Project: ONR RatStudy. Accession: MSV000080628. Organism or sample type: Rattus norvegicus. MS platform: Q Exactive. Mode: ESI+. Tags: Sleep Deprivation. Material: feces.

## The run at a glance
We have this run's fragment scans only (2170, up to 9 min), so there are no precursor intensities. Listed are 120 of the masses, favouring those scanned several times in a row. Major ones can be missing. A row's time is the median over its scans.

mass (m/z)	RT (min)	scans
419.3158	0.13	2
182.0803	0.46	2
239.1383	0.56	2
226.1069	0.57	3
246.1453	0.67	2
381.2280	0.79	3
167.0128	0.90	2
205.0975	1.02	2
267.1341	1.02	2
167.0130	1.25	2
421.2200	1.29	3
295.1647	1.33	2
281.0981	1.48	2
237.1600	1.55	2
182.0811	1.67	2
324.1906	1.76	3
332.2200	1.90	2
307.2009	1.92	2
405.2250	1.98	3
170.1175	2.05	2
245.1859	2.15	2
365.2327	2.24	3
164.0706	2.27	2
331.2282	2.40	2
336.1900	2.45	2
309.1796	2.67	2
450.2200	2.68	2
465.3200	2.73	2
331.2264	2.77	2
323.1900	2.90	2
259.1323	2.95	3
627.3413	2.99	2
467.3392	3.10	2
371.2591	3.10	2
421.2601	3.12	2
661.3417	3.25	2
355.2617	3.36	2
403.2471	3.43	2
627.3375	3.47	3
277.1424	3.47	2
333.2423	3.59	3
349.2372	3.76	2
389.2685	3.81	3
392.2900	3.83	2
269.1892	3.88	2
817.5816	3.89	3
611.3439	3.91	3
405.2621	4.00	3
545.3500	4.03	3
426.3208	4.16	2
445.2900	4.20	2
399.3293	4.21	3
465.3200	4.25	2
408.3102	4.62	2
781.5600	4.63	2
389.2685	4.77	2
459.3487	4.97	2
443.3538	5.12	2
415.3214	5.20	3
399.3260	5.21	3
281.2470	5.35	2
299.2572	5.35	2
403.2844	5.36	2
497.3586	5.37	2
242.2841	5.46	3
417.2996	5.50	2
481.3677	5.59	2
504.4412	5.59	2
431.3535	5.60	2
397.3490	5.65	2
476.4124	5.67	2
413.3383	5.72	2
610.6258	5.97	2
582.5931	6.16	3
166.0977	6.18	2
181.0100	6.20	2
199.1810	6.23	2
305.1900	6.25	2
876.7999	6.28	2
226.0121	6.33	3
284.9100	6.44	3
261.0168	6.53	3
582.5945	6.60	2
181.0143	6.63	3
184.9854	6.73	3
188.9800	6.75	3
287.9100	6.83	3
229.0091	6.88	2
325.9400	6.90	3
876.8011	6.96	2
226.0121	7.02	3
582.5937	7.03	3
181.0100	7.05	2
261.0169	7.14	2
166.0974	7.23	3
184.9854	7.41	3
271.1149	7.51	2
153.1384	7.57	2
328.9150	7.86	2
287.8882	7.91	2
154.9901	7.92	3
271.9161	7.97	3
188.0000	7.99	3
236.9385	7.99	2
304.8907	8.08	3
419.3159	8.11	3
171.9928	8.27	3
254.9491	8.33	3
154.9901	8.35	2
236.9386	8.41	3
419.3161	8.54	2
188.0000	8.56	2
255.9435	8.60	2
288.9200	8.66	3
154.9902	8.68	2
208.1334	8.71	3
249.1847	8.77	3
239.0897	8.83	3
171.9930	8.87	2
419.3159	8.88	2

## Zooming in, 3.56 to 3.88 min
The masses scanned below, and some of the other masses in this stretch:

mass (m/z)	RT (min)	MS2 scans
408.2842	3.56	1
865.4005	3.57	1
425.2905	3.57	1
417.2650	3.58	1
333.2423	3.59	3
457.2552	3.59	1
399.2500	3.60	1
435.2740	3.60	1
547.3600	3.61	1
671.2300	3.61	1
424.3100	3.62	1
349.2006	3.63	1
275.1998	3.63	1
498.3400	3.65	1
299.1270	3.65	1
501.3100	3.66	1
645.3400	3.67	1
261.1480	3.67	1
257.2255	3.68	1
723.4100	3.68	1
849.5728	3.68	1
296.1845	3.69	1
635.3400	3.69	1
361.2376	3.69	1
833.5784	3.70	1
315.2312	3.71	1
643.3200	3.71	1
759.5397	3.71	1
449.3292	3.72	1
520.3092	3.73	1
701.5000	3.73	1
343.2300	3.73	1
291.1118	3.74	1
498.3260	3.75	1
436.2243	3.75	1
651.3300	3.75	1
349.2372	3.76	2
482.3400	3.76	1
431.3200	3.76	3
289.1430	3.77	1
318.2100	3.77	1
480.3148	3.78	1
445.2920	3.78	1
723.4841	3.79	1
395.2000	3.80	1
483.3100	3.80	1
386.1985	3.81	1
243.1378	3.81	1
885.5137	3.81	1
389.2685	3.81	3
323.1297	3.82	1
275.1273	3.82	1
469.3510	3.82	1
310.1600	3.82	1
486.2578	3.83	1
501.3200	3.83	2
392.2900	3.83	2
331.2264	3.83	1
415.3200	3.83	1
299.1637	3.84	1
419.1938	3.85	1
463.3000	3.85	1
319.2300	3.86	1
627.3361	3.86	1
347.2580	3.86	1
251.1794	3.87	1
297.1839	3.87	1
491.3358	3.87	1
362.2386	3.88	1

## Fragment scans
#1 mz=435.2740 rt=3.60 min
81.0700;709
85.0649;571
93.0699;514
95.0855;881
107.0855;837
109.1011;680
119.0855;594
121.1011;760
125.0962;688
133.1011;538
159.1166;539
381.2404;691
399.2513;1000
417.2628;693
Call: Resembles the [M+H-H2O]+ spectrum of cholic acid (CC(CCC(=O)O)C1CCC2C3C(O)CC4CC(O)CCC4(C)C3CC(O)C12C, m/z 391.2843); the precursor differs by +CO2. (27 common, 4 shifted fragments) Ion formula C25H39O6+. Treat the relationship as a lead only.
Fragment ions:
  m/z 417.2628 C25H37O5+ (loss of H2O)
  m/z 399.2513 C25H35O4+ (loss of 2 H2O)
  m/z 381.2404 C25H33O3+ (loss of 3 H2O)
  m/z 159.1166 C12H15+
  m/z 119.0855 C9H11+
  m/z 109.1011 C8H13+
  m/z 107.0855 C8H11+
  m/z 95.0855 C7H11+
  m/z 93.0699 C7H9+
  m/z 81.0700 C6H9+

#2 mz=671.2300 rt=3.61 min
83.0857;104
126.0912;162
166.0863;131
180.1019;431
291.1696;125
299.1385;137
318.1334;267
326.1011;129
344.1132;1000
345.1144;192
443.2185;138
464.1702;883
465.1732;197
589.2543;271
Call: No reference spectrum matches. No confident formula. Small ions: 83.0857 C6H11+.

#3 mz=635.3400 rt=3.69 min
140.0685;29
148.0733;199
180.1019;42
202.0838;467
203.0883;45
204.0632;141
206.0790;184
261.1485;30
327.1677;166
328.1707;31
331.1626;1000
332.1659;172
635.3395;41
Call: Best ion formula, uncertain: C33H48N4NaO7+. This ion alone may not settle the call. Estimated probability 0.70.
Fragment ions:
  m/z 635.3395 C33H48N4NaO7+ precursor
  m/z 206.0790 C9H13NNaO3+
  m/z 204.0632 C9H11NNaO3+
  m/z 202.0838 C10H13NNaO2+
  m/z 180.1019 C10H14NO2+
  m/z 148.0733 C7H11NNaO+

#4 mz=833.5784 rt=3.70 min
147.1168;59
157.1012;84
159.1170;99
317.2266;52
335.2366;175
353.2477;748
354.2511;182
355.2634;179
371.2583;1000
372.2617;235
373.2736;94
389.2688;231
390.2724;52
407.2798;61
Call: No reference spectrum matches. No confident formula. Small ions: 159.1170 C12H15+, 157.1012 C12H13+, 147.1168 C11H15+.

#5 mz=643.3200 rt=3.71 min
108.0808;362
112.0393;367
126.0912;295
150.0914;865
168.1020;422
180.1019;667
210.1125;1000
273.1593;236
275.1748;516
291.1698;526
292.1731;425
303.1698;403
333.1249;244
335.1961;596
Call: Best ion formula, uncertain: C33H47N4O7S+. A better scan would help confirm this. Estimated probability 0.61.
Fragment ions:
  m/z 335.1961 C18H27N2O4+
  m/z 303.1698 C17H23N2O3+
  m/z 292.1731 C17H26NOS+
  m/z 291.1698 C16H23N2O3+
  m/z 275.1748 C16H23N2O2+
  m/z 273.1593 C16H21N2O2+
  m/z 210.1125 C11H16NO3+
  m/z 180.1019 C10H14NO2+
  m/z 168.1020 C9H14NO2+
  m/z 150.0914 C9H12NO+
  m/z 126.0912 C7H12NO+
  m/z 112.0393 C5H6NO2+
  m/z 108.0808 C7H10N+

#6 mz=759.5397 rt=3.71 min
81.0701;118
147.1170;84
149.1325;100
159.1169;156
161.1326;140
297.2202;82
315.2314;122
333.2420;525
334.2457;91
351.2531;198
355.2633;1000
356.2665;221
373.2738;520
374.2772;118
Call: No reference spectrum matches. No confident formula. Small ions: 161.1326 C12H17+, 159.1169 C12H15+, 149.1325 C11H17+, 147.1170 C11H15+, 81.0701 C6H9+.

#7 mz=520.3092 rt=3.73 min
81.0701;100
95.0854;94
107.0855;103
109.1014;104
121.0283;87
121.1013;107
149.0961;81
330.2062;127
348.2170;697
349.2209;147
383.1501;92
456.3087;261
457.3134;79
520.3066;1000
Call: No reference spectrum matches. Ranked ion formulas (unconfirmed): C29H46NO5S+ 0.43. Small ions: 109.1014 C8H13+, 107.0855 C8H11+, 95.0854 C7H11+, 81.0701 C6H9+.

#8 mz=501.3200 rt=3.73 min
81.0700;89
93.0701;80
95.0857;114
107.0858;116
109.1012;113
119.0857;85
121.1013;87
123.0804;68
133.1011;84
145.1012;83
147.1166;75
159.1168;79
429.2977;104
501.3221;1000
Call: The ion is C30H45O6+. Estimated probability 0.99.
Fragment ions:
  m/z 501.3221 C30H45O6+ precursor
  m/z 429.2977 C27H41O4+ (loss of C3H4O2)
  m/z 159.1168 C12H15+
  m/z 147.1166 C11H15+
  m/z 145.1012 C11H13+
  m/z 123.0804 C8H11O+
  m/z 119.0857 C9H11+
  m/z 109.1012 C8H13+
  m/z 107.0858 C8H11+
  m/z 95.0857 C7H11+
  m/z 93.0701 C7H9+
  m/z 81.0700 C6H9+

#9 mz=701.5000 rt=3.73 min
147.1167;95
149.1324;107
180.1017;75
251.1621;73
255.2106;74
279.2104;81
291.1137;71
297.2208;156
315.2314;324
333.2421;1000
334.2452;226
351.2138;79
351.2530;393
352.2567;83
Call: Best ion formula, uncertain: C42H69O8+. A better scan would help confirm this. Estimated probability 0.71.
Fragment ions:
  m/z 351.2530 C21H35O4+
  m/z 333.2421 C21H33O3+
  m/z 315.2314 C21H31O2+
  m/z 297.2208 C21H29O+
  m/z 279.2104 C21H27+
  m/z 255.2106 C19H27+
  m/z 149.1324 C11H17+
  m/z 147.1167 C11H15+

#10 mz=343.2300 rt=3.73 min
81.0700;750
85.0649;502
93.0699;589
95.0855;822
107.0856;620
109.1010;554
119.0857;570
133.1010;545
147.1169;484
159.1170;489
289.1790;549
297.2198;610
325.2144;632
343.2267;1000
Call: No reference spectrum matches. No confident formula. Small ions: 119.0857 C9H11+, 109.1010 C8H13+, 107.0856 C8H11+, 95.0855 C7H11+, 93.0699 C7H9+, 81.0700 C6H9+.

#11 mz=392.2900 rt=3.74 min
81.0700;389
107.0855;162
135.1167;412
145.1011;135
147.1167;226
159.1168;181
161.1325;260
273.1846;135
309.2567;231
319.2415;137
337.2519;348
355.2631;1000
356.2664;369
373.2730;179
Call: Best ion formula, uncertain: C24H39O4+. What was isolated is the M+1 isotope of that ion. Estimated probability 0.78.

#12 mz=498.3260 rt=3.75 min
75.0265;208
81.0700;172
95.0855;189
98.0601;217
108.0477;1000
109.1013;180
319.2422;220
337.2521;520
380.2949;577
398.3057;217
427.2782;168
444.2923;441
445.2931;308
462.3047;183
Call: C27H48NO5S+; most likely C27H47NO5S as [M+H]+. No structure assigned. A better scan would help confirm this. Estimated probability 0.75.
Ranked candidates for C27H47NO5S [M+H]+:
  9% CSCCNC(=O)CCC(C)C1CCC2C3C(O)C(O)C4CC(O)CCC4(C)C3CC(O)C12C (in silico)
  3% CSCCNC(=O)CCC(C)C1CCC2C3C(O)CC4(O)CC(O)CCC4(C)C3CC(O)C12C (in silico)
  88% something else
Fragment ions:
  m/z 462.3047 C27H44NO3S+ (loss of 2 H2O)
  m/z 444.2923 C27H42NO2S+ (loss of 3 H2O)
  m/z 427.2782 C23H41NO4S+•
  m/z 380.2949 C26H38NO+
  m/z 337.2521 C24H33O+
  m/z 319.2422 C24H31+
  m/z 109.1013 C8H13+
  m/z 108.0477 C3H10NOS+
  m/z 98.0601 C5H8NO+
  m/z 95.0855 C7H11+
  m/z 81.0700 C6H9+
  m/z 75.0265 C3H7S+

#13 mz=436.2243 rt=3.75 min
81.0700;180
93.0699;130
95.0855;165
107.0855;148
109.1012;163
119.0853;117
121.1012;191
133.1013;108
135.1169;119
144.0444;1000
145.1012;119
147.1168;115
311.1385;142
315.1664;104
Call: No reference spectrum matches. No confident formula. Small ions: 147.1168 C11H15+, 145.1012 C11H13+, 135.1169 C10H15+, 119.0853 C9H11+, 109.1012 C8H13+, 107.0855 C8H11+, 95.0855 C7H11+, 93.0699 C7H9+, 81.0700 C6H9+.

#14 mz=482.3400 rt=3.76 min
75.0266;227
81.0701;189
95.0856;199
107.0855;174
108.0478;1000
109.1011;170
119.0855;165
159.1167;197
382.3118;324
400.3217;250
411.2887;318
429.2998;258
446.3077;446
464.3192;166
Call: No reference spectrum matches. No confident formula. Small ions: 159.1167 C12H15+, 119.0855 C9H11+, 109.1011 C8H13+, 107.0855 C8H11+, 95.0856 C7H11+, 81.0701 C6H9+.

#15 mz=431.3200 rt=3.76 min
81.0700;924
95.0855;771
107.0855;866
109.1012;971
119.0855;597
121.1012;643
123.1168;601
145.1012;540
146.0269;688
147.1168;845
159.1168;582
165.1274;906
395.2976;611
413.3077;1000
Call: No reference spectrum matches. Ranked ion formulas (unconfirmed): C24H47O4S+ 0.23. Neutral losses: H2O to 413.3077, 2 H2O to 395.2976. Small ions: 159.1168 C12H15+, 147.1168 C11H15+, 145.1012 C11H13+, 123.1168 C9H15+, 119.0855 C9H11+, 109.1012 C8H13+, 107.0855 C8H11+, 95.0855 C7H11+, 81.0700 C6H9+.

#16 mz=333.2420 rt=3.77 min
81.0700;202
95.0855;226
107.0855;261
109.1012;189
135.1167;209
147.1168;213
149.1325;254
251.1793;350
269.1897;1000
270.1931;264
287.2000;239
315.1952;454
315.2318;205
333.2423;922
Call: C21H33O3+; most likely C21H32O3 as [M+H]+. No structure assigned. Estimated probability 0.72. Likely class: Steroids and steroid derivatives.
Ranked candidates for C21H32O3 [M+H]+:
  14% Alfaxalone, CC(=O)C1CCC2C3CCC4CC(O)CCC4(C)C3C(=O)CC12C
  10% 5beta-dihydrodeoxycorticosterone, CC12CCC(=O)CC1CCC1C2CCC2(C)C(C(=O)CO)CCC12
  7% CC(O)C1CCC2C3C(=O)C=C4CC(O)CCC4(C)C3CCC12C
  5% oxymetholone, CC12CC(=CO)C(=O)CC1CCC1C2CCC2(C)C1CCC2(C)O
  64% something else
Fragment ions:
  m/z 333.2423 C21H33O3+ precursor
  m/z 315.2318 C21H31O2+ (loss of H2O)
  m/z 287.2000 C19H27O2+ (loss of C2H6O)
  m/z 269.1897 C19H25O+
  m/z 251.1793 C19H23+
  m/z 149.1325 C11H17+ (loss of C10H16O3)
  m/z 147.1168 C11H15+ (loss of C10H18O3)
  m/z 135.1167 C10H15+ (loss of C11H18O3)
  m/z 109.1012 C8H13+
  m/z 107.0855 C8H11+
  m/z 95.0855 C7H11+
  m/z 81.0700 C6H9+

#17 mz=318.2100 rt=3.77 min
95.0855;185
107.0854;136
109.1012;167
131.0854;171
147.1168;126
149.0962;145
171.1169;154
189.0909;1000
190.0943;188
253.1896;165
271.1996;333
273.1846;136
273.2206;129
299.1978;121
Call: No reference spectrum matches. No confident formula. Small ions: 109.1012 C8H13+, 107.0854 C8H11+, 95.0855 C7H11+.

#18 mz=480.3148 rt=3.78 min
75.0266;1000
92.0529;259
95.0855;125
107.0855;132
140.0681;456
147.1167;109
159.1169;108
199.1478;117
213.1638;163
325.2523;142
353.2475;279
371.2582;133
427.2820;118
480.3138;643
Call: Elutes with scan 12, and together they fit one molecule, C27H47NO5S, as [M+H]+ there and [M+H-H2O]+ here. The ion is then C27H46NO4S+.
Ranked candidates for C27H45NO4S [M+H]+:
  17% CSCCNC(=O)CCC(C)C1CCC2C3C(O)CC4CC(O)CCC4(C)C3CC(=O)C12C (in silico)
  83% something else
Fragment ions:
  m/z 480.3138 C27H46NO4S+ precursor
  m/z 371.2582 C24H35O3+
  m/z 353.2475 C24H33O2+
  m/z 325.2523 C23H33O+
  m/z 213.1638 C16H21+
  m/z 199.1478 C15H19+
  m/z 159.1169 C12H15+
  m/z 147.1167 C11H15+
  m/z 107.0855 C8H11+
  m/z 95.0855 C7H11+
  m/z 92.0529 C3H10NS+
  m/z 75.0266 C3H7S+

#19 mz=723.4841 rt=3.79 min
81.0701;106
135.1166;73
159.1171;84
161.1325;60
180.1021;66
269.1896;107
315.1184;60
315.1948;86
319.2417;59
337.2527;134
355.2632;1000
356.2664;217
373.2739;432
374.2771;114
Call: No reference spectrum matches. No confident formula. Small ions: 161.1325 C12H17+, 159.1171 C12H15+, 135.1166 C10H15+, 81.0701 C6H9+.

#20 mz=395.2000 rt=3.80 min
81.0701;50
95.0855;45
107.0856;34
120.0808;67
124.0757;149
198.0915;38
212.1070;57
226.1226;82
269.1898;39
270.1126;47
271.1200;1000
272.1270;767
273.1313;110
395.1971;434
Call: Best ion formula, uncertain: C23H27N2O4+. Estimated probability 0.81.
Fragment ions:
  m/z 395.1971 C23H27N2O4+ precursor
  m/z 272.1270 C16H18NO3+ (loss of C7H9NO)
  m/z 271.1200 C16H17NO3+•
  m/z 270.1126 C16H16NO3+ (loss of C7H11NO)
  m/z 226.1226 C15H16NO+ (loss of C8H11NO3)
  m/z 212.1070 C14H14NO+ (loss of C9H13NO3)
  m/z 124.0757 C7H10NO+
  m/z 120.0808 C8H10N+
  m/z 95.0855 C7H11+
  m/z 81.0701 C6H9+

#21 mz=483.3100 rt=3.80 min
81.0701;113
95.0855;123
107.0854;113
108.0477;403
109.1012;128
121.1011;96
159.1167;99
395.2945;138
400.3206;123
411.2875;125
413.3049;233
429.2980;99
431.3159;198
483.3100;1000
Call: Best ion formula, uncertain: C28H44NaO5+. Estimated probability 0.59.
Fragment ions:
  m/z 483.3100 C28H44NaO5+ precursor
  m/z 159.1167 C12H15+
  m/z 109.1012 C8H13+
  m/z 107.0854 C8H11+
  m/z 95.0855 C7H11+
  m/z 81.0701 C6H9+

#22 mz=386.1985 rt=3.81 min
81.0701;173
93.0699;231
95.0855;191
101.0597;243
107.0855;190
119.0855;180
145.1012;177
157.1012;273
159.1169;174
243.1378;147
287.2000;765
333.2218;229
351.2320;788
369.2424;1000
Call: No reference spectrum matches. No confident formula. Small ions: 159.1169 C12H15+, 157.1012 C12H13+, 145.1012 C11H13+, 119.0855 C9H11+, 107.0855 C8H11+, 95.0855 C7H11+, 93.0699 C7H9+, 81.0701 C6H9+.

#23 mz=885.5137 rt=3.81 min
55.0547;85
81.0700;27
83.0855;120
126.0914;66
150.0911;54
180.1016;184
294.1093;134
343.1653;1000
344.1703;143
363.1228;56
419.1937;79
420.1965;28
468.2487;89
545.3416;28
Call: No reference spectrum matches. No confident formula. Small ions: 83.0855 C6H11+, 55.0547 C4H7+.

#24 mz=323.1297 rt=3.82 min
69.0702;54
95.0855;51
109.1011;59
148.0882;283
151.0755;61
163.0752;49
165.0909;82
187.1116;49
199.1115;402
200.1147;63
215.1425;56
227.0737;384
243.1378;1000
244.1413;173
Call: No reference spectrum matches. Ranked ion formulas (unconfirmed): C17H23O4S+ 0.13. Small ions: 109.1011 C8H13+, 95.0855 C7H11+, 69.0702 C5H9+.

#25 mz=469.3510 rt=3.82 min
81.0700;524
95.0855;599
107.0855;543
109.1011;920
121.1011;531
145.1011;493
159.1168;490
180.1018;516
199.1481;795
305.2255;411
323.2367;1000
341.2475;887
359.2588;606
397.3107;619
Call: C27H49O6+; most likely C27H48O6 as [M+H]+. No structure assigned. Estimated probability 0.82. Likely class: Steroids and steroid derivatives. A better scan would help confirm this.
Fragment ions:
  m/z 397.3107 C27H41O2+
  m/z 199.1481 C15H19+
  m/z 159.1168 C12H15+
  m/z 145.1011 C11H13+
  m/z 109.1011 C8H13+
  m/z 107.0855 C8H11+
  m/z 95.0855 C7H11+
  m/z 81.0700 C6H9+

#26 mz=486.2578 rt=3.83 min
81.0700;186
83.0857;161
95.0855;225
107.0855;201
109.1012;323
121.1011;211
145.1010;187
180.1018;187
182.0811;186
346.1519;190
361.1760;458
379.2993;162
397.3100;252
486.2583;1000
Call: Best ion formula, uncertain: C26H36N3O6+. Estimated probability 0.54.
Fragment ions:
  m/z 486.2583 C26H36N3O6+ precursor
  m/z 361.1760 C19H25N2O5+ (loss of C7H11NO)
  m/z 346.1519 C18H22N2O5+•
  m/z 182.0811 C9H12NO3+
  m/z 180.1018 C10H14NO2+
  m/z 145.1010 C11H13+
  m/z 109.1012 C8H13+
  m/z 107.0855 C8H11+
  m/z 95.0855 C7H11+
  m/z 83.0857 C6H11+
  m/z 81.0700 C6H9+

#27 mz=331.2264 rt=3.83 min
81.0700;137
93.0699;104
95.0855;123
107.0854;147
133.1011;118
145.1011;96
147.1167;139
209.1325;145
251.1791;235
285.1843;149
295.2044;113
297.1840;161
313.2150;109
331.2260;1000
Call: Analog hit: 9-acetyl-17-hydroxy-10,14-dimethyl-20-oxahexacyclo[11.9.0.0<2,10>.0<4,9>.0<14, 19>.0<19,21>]docosane | CC(=O)C12CCCCC1CC1C3CC4OC45CC(O)CCC5(C)C3CCC12C | [M+H]+ | delta -56.0626 | -C4H8. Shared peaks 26, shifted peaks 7. So [M+H]+ of C21H30O3. The scaffold is a hypothesis.
Fragment ions:
  m/z 331.2260 C21H31O3+ precursor
  m/z 313.2150 C21H29O2+ (loss of H2O)
  m/z 295.2044 C21H27O+ (loss of 2 H2O)
  m/z 251.1791 C19H23+
  m/z 147.1167 C11H15+ (loss of C10H16O3)
  m/z 145.1011 C11H13+ (loss of C10H18O3)
  m/z 107.0854 C8H11+
  m/z 95.0855 C7H11+
  m/z 93.0699 C7H9+
  m/z 81.0700 C6H9+

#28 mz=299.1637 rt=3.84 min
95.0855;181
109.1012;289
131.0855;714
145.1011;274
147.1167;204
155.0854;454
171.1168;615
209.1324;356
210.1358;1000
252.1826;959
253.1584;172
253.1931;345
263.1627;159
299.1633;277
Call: The ion is C19H23O3+. A better scan would help confirm this. Estimated probability 0.96.
Fragment ions:
  m/z 299.1633 C19H23O3+ precursor
  m/z 253.1584 C18H21O+ (loss of CH2O2)
  m/z 209.1324 C16H17+ (loss of C3H6O3)
  m/z 171.1168 C13H15+ (loss of C6H8O3)
  m/z 155.0854 C12H11+ (loss of C7H12O3)
  m/z 147.1167 C11H15+ (loss of C8H8O3)
  m/z 145.1011 C11H13+ (loss of C8H10O3)
  m/z 131.0855 C10H11+ (loss of C9H12O3)
  m/z 109.1012 C8H13+ (loss of C11H10O3)
  m/z 95.0855 C7H11+

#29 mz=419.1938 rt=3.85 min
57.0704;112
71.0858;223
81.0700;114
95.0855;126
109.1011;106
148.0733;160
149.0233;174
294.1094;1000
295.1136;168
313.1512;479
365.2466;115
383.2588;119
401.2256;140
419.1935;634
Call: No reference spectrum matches. No confident formula. Small ions: 109.1011 C8H13+, 95.0855 C7H11+, 81.0700 C6H9+, 71.0858 C5H11+, 57.0704 C4H9+.

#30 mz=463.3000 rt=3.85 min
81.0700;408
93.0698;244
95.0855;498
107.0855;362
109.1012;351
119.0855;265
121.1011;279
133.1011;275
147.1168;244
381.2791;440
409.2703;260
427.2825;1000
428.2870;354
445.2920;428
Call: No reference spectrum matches. No confident formula. Neutral losses: H2O to 445.2920, 3 H2O to 409.2703. Small ions: 147.1168 C11H15+, 119.0855 C9H11+, 109.1012 C8H13+, 107.0855 C8H11+, 95.0855 C7H11+, 93.0698 C7H9+, 81.0700 C6H9+.

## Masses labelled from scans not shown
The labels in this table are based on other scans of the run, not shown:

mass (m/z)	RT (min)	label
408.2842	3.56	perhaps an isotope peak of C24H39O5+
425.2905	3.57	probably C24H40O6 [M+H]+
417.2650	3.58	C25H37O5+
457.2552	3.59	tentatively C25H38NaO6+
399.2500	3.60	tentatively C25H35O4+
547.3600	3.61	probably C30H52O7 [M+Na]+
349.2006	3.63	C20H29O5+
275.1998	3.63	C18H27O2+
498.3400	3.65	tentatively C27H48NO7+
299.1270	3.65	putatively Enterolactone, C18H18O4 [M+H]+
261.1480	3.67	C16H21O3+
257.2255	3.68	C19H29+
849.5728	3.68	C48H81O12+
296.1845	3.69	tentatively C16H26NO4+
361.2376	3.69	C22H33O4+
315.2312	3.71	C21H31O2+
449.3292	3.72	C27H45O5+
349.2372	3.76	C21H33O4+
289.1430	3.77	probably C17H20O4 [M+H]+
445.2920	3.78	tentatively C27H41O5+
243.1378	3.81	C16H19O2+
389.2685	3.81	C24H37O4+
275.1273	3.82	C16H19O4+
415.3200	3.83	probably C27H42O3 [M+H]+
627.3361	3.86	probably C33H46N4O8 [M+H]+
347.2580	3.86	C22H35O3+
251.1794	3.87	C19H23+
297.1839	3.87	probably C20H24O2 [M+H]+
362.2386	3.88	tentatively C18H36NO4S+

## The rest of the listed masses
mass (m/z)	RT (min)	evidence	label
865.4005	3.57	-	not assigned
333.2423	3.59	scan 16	probably C21H32O3 [M+H]+
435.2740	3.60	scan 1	C25H39O6+
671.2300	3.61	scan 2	not assigned
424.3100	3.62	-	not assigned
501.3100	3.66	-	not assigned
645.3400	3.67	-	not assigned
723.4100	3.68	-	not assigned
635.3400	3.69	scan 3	tentatively C33H48N4NaO7+
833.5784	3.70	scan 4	not assigned
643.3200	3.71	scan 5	tentatively C33H47N4O7S+
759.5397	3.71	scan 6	not assigned
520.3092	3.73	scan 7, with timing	probably [M+Na]+ of the molecule that gives 498.3260 (C27H47NO5S)
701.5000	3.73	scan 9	tentatively C42H69O8+
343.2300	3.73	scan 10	not assigned
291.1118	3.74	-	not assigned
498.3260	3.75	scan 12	probably C27H47NO5S [M+H]+
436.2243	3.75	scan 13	not assigned
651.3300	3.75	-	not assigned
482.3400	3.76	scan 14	not assigned
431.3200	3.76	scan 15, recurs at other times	not assigned (perhaps background, or a peak's tail)
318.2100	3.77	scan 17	not assigned
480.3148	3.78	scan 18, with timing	probably [M+H-H2O]+ of the molecule that gives 498.3260 (C27H47NO5S)
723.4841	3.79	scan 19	not assigned
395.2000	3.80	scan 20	tentatively C23H27N2O4+
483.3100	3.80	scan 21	tentatively C28H44NaO5+
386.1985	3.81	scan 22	not assigned
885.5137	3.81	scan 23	not assigned
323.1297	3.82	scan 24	not assigned
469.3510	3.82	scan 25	probably C27H48O6 [M+H]+
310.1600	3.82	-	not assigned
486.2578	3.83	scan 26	tentatively C26H36N3O6+
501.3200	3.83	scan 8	C30H45O6+
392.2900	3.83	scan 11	perhaps an isotope peak of C24H39O4+
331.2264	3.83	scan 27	probably C21H30O3 [M+H]+
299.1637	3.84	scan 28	probably C19H23O3+
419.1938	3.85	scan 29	not assigned
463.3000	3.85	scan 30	not assigned
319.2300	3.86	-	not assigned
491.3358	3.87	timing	probably [M+Na]+ of the molecule that gives 469.3510 (C27H48O6)

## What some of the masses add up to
- At 3.75 min, 3 masses probably come from one molecule, C27H47NO5S: 498.3260 [M+H]+, 520.3092 [M+Na]+ and 480.3148 [M+H-H2O]+.
- At 3.82 min, 2 masses probably come from one molecule, C27H48O6: 469.3510 [M+H]+ and 491.3358 [M+Na]+.